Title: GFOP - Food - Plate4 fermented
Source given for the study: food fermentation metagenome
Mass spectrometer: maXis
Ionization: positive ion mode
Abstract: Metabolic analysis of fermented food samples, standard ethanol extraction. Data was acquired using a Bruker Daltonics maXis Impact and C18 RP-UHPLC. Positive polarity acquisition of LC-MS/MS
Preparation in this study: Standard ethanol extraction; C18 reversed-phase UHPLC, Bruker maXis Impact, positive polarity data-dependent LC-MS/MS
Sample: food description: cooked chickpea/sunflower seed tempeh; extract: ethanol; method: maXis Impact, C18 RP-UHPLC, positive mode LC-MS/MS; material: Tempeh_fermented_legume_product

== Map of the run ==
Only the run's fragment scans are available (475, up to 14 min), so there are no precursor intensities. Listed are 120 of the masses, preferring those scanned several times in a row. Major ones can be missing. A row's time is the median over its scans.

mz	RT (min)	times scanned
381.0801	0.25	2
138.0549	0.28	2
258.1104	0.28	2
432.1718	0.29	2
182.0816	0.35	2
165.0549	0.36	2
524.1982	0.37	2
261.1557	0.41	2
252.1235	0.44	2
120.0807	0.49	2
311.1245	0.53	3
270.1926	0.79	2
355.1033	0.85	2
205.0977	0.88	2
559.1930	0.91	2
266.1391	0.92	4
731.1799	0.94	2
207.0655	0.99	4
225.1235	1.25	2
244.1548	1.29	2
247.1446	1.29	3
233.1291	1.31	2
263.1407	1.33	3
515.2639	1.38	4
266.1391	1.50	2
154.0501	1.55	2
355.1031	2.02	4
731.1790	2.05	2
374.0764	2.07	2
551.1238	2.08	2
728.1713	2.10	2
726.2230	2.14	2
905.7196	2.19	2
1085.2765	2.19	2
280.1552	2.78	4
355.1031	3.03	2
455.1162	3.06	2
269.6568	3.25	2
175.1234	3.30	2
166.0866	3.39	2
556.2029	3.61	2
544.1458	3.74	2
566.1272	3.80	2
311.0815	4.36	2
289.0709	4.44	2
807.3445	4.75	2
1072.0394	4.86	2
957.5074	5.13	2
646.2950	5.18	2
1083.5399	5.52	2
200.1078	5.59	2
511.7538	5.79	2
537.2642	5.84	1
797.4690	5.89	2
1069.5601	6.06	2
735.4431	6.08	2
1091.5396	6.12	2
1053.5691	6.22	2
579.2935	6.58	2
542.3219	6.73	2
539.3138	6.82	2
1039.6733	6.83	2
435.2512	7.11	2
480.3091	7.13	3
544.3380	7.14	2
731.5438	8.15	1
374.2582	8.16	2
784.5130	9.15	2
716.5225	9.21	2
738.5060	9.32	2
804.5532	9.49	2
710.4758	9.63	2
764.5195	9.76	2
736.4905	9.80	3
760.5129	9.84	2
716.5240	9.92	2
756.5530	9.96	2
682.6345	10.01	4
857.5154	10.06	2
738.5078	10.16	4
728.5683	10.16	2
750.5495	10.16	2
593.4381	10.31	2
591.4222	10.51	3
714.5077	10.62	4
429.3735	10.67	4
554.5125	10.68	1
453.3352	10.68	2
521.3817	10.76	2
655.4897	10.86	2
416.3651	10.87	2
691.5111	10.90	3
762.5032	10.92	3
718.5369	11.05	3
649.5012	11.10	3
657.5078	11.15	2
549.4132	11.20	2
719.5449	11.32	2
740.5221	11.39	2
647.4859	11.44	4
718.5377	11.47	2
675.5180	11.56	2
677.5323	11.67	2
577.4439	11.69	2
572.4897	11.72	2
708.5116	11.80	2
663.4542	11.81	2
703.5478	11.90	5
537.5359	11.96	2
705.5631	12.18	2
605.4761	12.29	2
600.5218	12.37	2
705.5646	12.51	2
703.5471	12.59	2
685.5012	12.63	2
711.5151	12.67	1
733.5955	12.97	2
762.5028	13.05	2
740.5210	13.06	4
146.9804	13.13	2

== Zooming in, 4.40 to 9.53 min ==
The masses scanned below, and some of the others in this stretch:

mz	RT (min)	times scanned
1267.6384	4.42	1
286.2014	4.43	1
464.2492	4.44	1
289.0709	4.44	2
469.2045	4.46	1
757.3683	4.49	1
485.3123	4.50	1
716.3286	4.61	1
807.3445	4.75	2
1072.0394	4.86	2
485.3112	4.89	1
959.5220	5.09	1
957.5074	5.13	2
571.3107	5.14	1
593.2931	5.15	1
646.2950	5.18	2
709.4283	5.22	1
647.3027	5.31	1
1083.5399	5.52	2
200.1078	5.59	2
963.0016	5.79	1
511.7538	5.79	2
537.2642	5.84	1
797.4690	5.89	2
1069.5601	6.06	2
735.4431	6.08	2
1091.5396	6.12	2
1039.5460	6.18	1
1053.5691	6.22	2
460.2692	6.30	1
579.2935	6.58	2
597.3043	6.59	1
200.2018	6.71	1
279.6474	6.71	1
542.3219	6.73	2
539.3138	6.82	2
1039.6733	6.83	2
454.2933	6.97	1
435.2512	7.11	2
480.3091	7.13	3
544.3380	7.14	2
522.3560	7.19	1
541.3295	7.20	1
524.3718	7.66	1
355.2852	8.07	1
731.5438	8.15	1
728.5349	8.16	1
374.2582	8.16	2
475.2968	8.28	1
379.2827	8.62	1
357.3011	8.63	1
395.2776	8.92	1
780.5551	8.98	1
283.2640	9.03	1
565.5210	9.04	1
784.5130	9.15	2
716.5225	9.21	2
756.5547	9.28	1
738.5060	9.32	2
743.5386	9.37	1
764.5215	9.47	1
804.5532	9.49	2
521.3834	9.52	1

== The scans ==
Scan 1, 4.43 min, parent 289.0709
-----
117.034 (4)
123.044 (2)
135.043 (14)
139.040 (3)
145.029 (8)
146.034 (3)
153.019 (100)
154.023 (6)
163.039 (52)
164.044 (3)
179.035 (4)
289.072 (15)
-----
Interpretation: [M+H]+, C15H12O6, O=C1CC(c2ccc(O)c(O)c2)Oc2cc(O)cc(O)c21, Eriodictyol [level 2] Alternative with the same formula: O=C1c2cc(O)cc(O)c2OCC1c1ccc(O)c(O)c1.
Peak formulas, by exact mass: 289.072: precursor; 163.039: C9H7O3+; 153.019: C7H5O4+; 145.029: C9H5O2+; 139.040: C7H7O3+; 135.043: C8H7O2+; 123.044: C7H7O2+; 117.034: C8H5O+

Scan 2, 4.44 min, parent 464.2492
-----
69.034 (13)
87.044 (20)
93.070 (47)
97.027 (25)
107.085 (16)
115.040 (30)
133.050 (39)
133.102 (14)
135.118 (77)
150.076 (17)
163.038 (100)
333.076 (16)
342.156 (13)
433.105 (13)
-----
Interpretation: Likely formula C21H34O10 ([M+NH4]+, ion C21H38NO10+). (p = 0.95).
Ranked candidates for C21H34O10 [M+NH4]+: CC1(C)C2C=C(COC3OC(COC4OCC(O)(CO)C4O)C(O)C(O)C3O)CC1C2, p=22%; CC1(C)C2CC=C(COC3OC(COC4OC(CO)C(O)C4O)C(O)C(O)C3O)C1C2, p=17%; CC1(C)C2CC=C(COC3OC(COC4OCC(O)C(O)C4O)C(O)C(O)C3O)C1C2, p=7%; C=C1C(OC2OC(COC3OCC(O)C(O)C3O)C(O)C(O)C2O)CC2CC1C2(C)C, p=5%; CC1(C)C2CC=C(COC3OC(COC4OCC(O)(CO)C4O)C(O)C(O)C3O)C1C2, p=5%; not listed, p=44%
Peak formulas, by exact mass: 163.038: C9H7O3+; 150.076: C5H12NO4+; 133.050: C5H9O4+; 115.040: C5H7O3+; 107.085: C8H11+; 93.070: C7H9+; 87.044: C4H7O2+; 69.034: C4H5O+

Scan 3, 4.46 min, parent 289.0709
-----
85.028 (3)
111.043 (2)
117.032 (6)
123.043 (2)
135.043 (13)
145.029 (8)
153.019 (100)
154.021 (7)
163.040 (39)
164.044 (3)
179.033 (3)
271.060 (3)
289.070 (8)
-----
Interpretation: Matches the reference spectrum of Eriodictyol. Formula C15H12O6, ion [M+H]+, structure O=C1CC(c2ccc(O)c(O)c2)Oc2cc(O)cc(O)c21. The isomer O=C1c2cc(O)cc(O)c2OCC1c1ccc(O)c(O)c1 fits about as well. Belongs to Phenylpropanoids and polyketides > Flavonoids.
Peak formulas, by exact mass: 289.070: precursor; 271.060: C15H11O5+ (loss of H2O); 179.033: C9H7O4+; 163.040: C9H7O3+; 153.019: C7H5O4+; 145.029: C9H5O2+; 111.043: C6H7O2+

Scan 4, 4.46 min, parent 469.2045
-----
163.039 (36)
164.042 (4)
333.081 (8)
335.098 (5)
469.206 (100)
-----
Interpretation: Elutes with scan 2, and together they fit one molecule, C21H34O10, as [M+NH4]+ there and [M+Na]+ here. That would make the ion C21H34NaO10+.
Ranked candidates for C21H34O10 [M+Na]+: CC1(C)C2C=C(COC3OC(COC4OCC(O)(CO)C4O)C(O)C(O)C3O)CC1C2, p=7%; CC1(C)C2CC=C(COC3OC(COC4OCC(O)C(O)C4O)C(O)C(O)C3O)C1C2, p=4%; not listed, p=89%
Peak formulas, by exact mass: 469.206: precursor; 335.098: C13H19O10+; 163.039: C9H7O3+

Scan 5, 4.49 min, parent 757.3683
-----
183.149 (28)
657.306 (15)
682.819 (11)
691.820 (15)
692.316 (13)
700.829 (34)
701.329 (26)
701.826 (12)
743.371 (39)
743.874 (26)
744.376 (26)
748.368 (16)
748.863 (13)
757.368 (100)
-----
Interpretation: No formula scored well. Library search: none.

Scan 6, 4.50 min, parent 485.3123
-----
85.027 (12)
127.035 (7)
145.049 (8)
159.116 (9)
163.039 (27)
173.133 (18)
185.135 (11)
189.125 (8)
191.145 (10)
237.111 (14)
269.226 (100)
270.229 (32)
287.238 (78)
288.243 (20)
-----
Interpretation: Low-mass fragments fit 173.133 C13H17+. No formula scored well. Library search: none.

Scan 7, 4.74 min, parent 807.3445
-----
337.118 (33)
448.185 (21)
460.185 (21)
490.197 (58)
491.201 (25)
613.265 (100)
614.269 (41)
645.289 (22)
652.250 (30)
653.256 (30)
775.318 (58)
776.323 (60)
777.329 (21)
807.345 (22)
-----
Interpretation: Likely formula C41H50N4O13 ([M+H]+, ion C41H51N4O13+). (p = 0.95). Likely class: Tetrapyrroles and derivatives.
Ranked candidates for C41H50N4O13 [M+H]+: C=CC1=C(C)C(Cc2[nH]c(C3c4[nH]c(Cc5[nH]c(C=O)c(C)c5CCOC5OC(CO)C(O)C(O)C5O)c(C)c4C(=O)C3C(=O)OC)c(CCC(=O)O)c2C)NC1=O, p=48%; not listed, p=52%
Peak formulas, by exact mass: 807.345: precursor; 776.323: C40H48N4O12+•; 775.318: C40H47N4O12+ (loss of CH4O); 653.256: C33H39N3O11+•; 652.250: C33H38N3O11+; 645.289: C34H45O12+; 490.197: C27H28N3O6+; 460.185: C26H26N3O5+; 448.185: C25H26N3O5+; 337.118: C19H17N2O4+

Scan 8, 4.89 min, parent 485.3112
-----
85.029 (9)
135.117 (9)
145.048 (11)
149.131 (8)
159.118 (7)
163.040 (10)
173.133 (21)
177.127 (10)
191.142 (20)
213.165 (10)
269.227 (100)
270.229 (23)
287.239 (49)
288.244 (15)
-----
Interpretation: Low-mass fragments fit 173.133 C13H17+, 135.117 C10H15+. No formula scored well. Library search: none.

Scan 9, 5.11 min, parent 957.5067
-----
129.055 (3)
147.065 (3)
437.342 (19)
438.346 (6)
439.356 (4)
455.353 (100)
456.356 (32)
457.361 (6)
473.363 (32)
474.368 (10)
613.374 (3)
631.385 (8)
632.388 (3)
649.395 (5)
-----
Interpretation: Likely formula C48H76O19 ([M+H]+, ion C48H77O19+). (p = 0.90).
Ranked candidates for C48H76O19 [M+H]+: CC1OC(OC2C(OC3C(OC4CCC5(C)C(CCC6(C)C5CC=C5C7CC(C)(C)CC(O)C7(C)CC(=O)C56C)C4(C)CO)OC(C(=O)O)C(O)C3O)OC(CO)C(O)C2O)C(O)C(O)C1O, p=7%; CC1OC(OC2C(OC3C(OC4CCC5(C)C(CCC6(C)C5C(=O)C=C5C7CC(C)(C)CC(O)C7(C)CCC56C)C4(C)CO)OC(C(=O)O)C(O)C3O)OC(CO)C(O)C2O)C(O)C(O)C1O, p=4%; not listed, p=89%
Peak formulas, by exact mass: 649.395: C36H57O10+; 631.385: C36H55O9+; 473.363: C30H49O4+; 455.353: C30H47O3+; 437.342: C30H45O2+

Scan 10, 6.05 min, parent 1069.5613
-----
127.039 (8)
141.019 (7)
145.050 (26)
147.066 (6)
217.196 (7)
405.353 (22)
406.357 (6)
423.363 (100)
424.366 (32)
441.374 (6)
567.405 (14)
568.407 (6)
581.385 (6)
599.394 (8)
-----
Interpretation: [M+H]+ of C54H84O21; probably Soyasaponin bg, CC1=C(O)C(=O)CC(OC2CC(C)(C)CC3C4=CCC5C6(C)CCC(OC7OC(C(=O)O)C(O)C(O)C7OC7OC(CO)C(O)C(O)C7OC7OC(C)C(O)C(O)C7O)C(C)(CO)C6CCC5(C)C4(C)CCC23C)O1 or a near isomer. (p = 0.72).
Peak formulas, by exact mass: 599.394: C36H55O7+; 441.374: C30H49O2+; 423.363: C30H47O+; 405.353: C30H45+; 217.196: C16H25+; 147.066: C6H11O4+; 145.050: C6H9O4+; 141.019: C6H5O4+; 127.039: C6H7O3+

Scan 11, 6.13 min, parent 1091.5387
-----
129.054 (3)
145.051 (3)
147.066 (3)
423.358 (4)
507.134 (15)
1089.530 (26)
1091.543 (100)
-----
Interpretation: Appears at about the same time as scan 10, and the two masses fit one molecule, C54H84O21, as [M+H]+ there and [M+Na]+ here. That would make the ion C54H84NaO21+.

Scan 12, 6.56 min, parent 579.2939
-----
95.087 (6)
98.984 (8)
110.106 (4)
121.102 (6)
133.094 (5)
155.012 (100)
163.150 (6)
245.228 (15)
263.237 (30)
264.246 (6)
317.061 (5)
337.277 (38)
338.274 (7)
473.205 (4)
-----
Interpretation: Best ion formula, uncertain: C27H48O11P+. A better scan would help confirm this.

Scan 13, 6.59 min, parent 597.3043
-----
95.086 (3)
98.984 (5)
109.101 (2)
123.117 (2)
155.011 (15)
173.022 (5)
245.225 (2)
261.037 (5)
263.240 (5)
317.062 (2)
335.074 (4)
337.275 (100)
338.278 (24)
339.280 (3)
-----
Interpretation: A weak lead: LPI 18:2, C27H49O12P, [M+H]+. (p = 0.67).
Peak formulas, by exact mass: 337.275: C21H37O3+; 261.037: C6H14O9P+; 173.022: C3H10O6P+; 155.011: C3H8O5P+; 98.984: H4O4P+

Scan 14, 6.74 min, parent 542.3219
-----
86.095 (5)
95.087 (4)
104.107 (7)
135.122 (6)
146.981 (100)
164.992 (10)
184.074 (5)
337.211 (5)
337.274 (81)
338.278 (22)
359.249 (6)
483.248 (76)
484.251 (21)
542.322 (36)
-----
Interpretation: Likely formula C26H50NO7P ([M+Na]+, ion C26H50NNaO7P+). (p = 0.99). Likely class: Glycerophospholipids.
Peak formulas, by exact mass: 542.322: precursor; 483.248: C23H41NaO7P+ (loss of C3H9N); 337.274: C21H37O3+; 164.992: C2H7NaO5P+; 146.981: C2H5NaO4P+; 104.107: C5H14NO+

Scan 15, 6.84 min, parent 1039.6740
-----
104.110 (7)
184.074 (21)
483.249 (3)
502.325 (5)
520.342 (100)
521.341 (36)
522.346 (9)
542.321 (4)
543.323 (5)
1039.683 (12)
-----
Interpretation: Best ion formula, uncertain: C52H101N2O14P2+. Some main peaks are unassigned, so the spectrum may be mixed.

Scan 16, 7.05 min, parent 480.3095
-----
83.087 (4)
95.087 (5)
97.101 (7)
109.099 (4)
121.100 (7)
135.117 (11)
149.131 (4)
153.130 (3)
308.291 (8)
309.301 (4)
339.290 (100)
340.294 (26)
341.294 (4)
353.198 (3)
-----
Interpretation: Level 3: LPE 18:1 | C23H46NO7P | [M+H]+. The chain is known only by its carbons and double bonds.
Peak formulas, by exact mass: 339.290: C21H39O3+; 135.117: C10H15+; 121.100: C9H13+; 97.101: C7H13+

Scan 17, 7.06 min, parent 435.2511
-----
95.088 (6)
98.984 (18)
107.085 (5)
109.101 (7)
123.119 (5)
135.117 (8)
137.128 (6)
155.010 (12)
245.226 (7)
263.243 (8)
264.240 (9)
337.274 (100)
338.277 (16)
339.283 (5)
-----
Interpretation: A weak lead: LPA 18:2, C21H39O7P, [M+H]+. (p = 0.57).
Peak formulas, by exact mass: 337.274: C21H37O3+ (loss of H3PO4); 245.226: C18H29+; 155.010: C3H8O5P+; 135.117: C10H15+; 109.101: C8H13+; 107.085: C8H11+; 98.984: H4O4P+

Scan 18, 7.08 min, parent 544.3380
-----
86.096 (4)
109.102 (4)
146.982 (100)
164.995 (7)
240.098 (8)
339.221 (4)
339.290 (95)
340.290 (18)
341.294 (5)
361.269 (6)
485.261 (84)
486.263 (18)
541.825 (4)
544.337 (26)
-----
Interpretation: Likely formula C26H52NO7P ([M+Na]+, ion C26H52NNaO7P+). (p = 0.97). Likely class: Glycerophospholipids.
Peak formulas, by exact mass: 544.337: precursor; 339.290: C21H39O3+; 146.982: C2H5NaO4P+; 86.096: C5H12N+

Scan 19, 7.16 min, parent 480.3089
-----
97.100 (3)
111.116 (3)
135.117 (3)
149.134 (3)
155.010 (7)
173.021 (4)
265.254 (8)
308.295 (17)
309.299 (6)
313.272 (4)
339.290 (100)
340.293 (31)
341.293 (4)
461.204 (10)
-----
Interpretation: lysophosphatidylethanolamine; LPE 18:1; C23H46NO7P; [M+H]+.
Peak formulas, by exact mass: 339.290: C21H39O3+; 313.272: C19H37O3+; 308.295: C20H38NO+; 155.010: C3H8O5P+

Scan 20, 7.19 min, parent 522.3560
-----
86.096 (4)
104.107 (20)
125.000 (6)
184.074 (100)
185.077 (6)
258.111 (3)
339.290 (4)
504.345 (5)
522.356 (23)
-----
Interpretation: Comes out with scan 18, and together they fit one molecule, C26H52NO7P, as [M+Na]+ there and [M+H]+ here. Lipid: LPC 18:1 (C26H52NO7P, [M+H]+).
Peak formulas, by exact mass: 522.356: precursor; 504.345: C26H51NO6P+ (loss of H2O); 339.290: C21H39O3+; 184.074: C5H15NO4P+; 125.000: C2H6O4P+; 104.107: C5H14NO+

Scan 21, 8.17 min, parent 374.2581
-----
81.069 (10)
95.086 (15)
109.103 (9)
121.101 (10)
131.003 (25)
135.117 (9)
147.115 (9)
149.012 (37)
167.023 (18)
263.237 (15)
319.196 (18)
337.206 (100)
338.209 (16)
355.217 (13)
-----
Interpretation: Low-mass fragments fit 135.117 C10H15+, 121.101 C9H13+, 95.086 C7H11+, 81.069 C6H9+. No formula scored well. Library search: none.

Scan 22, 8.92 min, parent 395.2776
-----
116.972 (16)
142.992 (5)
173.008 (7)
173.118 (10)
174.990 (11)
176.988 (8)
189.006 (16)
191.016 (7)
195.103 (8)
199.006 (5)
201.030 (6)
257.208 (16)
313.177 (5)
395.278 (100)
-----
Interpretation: Low-mass fragments fit 173.118 C9H17O3+, 173.008 C6H5O6+. No formula scored well. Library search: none.

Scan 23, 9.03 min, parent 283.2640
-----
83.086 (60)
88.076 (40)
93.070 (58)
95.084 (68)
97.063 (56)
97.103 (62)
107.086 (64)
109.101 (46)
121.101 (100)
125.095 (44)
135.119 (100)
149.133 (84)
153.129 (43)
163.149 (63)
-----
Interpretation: Low-mass fragments fit 109.101 C8H13+, 83.086 C6H11+. No formula scored well. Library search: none.

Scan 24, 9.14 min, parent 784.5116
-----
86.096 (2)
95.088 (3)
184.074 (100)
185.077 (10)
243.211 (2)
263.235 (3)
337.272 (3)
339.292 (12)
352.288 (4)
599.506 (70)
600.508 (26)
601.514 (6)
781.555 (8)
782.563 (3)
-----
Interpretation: Level 3: PS 36:4 | C42H74NO10P | [M+H]+.
Peak formulas, by exact mass: 599.506: C39H67O4+; 339.292: C24H37N+•

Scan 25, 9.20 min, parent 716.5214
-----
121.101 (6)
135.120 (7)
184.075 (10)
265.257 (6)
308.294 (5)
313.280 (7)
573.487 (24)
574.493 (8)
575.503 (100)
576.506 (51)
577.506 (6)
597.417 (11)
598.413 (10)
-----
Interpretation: Composition C39H75NO8P+; not identified further. (p = 1.00). Likely class: Glycerophospholipids.
Peak formulas, by exact mass: 598.413: C37H59O4P+•; 597.417: C33H60NO6P+•; 575.503: C37H67O4+; 573.487: C37H65O4+; 308.294: C20H38NO+; 121.101: C9H13+

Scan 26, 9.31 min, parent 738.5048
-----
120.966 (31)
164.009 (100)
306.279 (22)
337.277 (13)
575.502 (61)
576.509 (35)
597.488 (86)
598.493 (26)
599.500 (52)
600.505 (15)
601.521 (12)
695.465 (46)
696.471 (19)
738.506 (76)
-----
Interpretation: Composition C39H74NNaO8P+; not identified further. (p = 0.98).
Peak formulas, by exact mass: 738.506: precursor; 695.465: C37H69NaO8P+ (loss of C2H5N); 599.500: C37H68NaO4+; 337.277: C24H35N+•; 306.279: C20H36NO+; 164.009: C2H8NNaO4P+

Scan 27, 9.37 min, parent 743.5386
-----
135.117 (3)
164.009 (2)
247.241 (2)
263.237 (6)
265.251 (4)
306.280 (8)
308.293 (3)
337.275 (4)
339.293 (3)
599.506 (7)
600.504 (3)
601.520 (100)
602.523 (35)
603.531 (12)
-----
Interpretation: Best ion formula, uncertain: C41H77NO8P+. The selected precursor is its M+1 isotope peak. (p = 0.50)

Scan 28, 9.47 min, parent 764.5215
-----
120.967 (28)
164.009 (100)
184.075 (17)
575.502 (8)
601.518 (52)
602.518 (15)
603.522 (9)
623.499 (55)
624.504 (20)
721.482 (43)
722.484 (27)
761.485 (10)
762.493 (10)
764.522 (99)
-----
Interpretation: Composition C41H76NNaO8P+; not identified further. Another ion of the same compound would help confirm this.

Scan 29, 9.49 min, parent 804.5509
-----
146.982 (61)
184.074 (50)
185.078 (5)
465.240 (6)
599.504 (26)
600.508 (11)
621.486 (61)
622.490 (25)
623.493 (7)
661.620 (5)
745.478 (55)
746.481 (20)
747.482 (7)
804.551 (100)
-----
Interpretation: A weak lead: PC 36:4, C44H80NO8P, [M+Na]+. (p = 0.61).
Peak formulas, by exact mass: 804.551: precursor; 745.478: C41H71NaO8P+ (loss of C3H9N); 146.982: C2H5NaO4P+

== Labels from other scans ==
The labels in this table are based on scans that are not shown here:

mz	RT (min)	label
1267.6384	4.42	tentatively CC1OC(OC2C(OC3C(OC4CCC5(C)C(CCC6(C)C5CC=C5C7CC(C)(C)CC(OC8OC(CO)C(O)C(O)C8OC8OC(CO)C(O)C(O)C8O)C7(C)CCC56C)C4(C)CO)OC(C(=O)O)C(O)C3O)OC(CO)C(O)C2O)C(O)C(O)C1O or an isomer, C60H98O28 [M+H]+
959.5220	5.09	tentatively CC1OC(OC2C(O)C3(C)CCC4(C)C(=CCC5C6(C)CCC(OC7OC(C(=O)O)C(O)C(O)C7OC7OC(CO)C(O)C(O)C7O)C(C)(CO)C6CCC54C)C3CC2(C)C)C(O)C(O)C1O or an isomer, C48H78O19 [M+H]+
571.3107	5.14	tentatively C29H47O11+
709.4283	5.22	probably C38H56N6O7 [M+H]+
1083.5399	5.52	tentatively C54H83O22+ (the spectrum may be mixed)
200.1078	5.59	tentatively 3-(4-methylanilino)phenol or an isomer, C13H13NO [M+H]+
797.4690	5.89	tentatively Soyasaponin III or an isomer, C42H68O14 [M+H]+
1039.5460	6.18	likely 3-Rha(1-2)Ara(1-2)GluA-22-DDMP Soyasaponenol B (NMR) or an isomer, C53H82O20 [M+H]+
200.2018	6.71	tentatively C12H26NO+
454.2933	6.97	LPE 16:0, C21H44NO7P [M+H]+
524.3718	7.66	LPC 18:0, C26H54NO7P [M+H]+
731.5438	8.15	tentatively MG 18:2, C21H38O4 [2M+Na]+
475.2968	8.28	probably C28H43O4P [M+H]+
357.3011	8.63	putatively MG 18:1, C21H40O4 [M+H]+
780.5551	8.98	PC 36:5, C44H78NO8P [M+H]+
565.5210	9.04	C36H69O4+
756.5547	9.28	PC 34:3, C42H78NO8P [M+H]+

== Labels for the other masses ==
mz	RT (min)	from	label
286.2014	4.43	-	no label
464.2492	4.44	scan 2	probably C21H34O10 [M+NH4]+
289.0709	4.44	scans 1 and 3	putatively Eriodictyol or an isomer, C15H12O6 [M+H]+
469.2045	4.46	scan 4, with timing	probably [M+Na]+ of the molecule that gives 464.2492 (C21H34O10)
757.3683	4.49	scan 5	no label
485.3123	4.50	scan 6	no label
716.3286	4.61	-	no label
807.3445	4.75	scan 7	probably C41H50N4O13 [M+H]+
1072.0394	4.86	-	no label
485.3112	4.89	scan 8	no label
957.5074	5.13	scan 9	probably C48H76O19 [M+H]+
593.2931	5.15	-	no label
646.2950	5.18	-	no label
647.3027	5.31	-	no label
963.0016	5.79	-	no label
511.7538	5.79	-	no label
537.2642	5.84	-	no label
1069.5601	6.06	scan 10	likely Soyasaponin bg or an isomer, C54H84O21 [M+H]+
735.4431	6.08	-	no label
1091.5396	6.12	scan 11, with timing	probably [M+Na]+ of the molecule that gives 1069.5601 (likely Soyasaponin bg or an isomer)
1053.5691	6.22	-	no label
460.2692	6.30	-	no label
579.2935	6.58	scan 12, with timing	probably [M+H-H2O]+ of the molecule that gives 597.3043 (tentatively LPI 18:2)
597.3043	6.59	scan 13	tentatively LPI 18:2, C27H49O12P [M+H]+
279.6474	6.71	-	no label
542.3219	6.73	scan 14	probably C26H50NO7P [M+Na]+
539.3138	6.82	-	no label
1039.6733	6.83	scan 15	tentatively C52H101N2O14P2+ (the spectrum may be mixed)
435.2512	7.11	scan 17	tentatively LPA 18:2, C21H39O7P [M+H]+
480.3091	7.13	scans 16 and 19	LPE 18:1, C23H46NO7P [M+H]+
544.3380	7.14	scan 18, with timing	probably [M+Na]+ of the molecule that gives 522.3560 (LPC 18:1)
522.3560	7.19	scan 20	LPC 18:1, C26H52NO7P [M+H]+
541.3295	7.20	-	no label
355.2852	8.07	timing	probably [M+H]+ of the molecule that gives 731.5438 (tentatively MG 18:2)
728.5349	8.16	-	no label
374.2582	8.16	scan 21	no label
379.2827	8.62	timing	probably [M+Na]+ of the molecule that gives 357.3011 (putatively MG 18:1)
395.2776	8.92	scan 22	no label
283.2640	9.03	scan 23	no label
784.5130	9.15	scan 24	PS 36:4, C42H74NO10P [M+H]+
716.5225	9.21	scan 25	C39H75NO8P+
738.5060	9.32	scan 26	C39H74NNaO8P+
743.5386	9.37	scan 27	perhaps an isotope peak of C41H77NO8P+
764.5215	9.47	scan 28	probably C41H76NNaO8P+
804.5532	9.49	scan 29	tentatively PC 36:4, C44H80NO8P [M+Na]+
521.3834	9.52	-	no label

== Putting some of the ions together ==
- At 4.44 min, 2 masses probably come from one molecule, C21H34O10: 464.2492 [M+NH4]+ and 469.2045 [M+Na]+.
- At 6.06 min, 2 masses probably come from one molecule, likely Soyasaponin bg or an isomer (C54H84O21): 1069.5601 [M+H]+ and 1091.5396 [M+Na]+.
- At 6.59 min, 2 masses probably come from one molecule, tentatively LPI 18:2 (C27H49O12P): 597.3043 [M+H]+ and 579.2935 [M+H-H2O]+.
- At 7.19 min, 2 masses probably come from one molecule, LPC 18:1 (C26H52NO7P): 522.3560 [M+H]+ and 544.3380 [M+Na]+.
- At 8.15 min, 2 masses probably come from one molecule, tentatively MG 18:2 (C21H38O4): 731.5438 [2M+Na]+ and 355.2852 [M+H]+.
- At 8.63 min, 2 masses probably come from one molecule, putatively MG 18:1 (C21H40O4): 357.3011 [M+H]+ and 379.2827 [M+Na]+.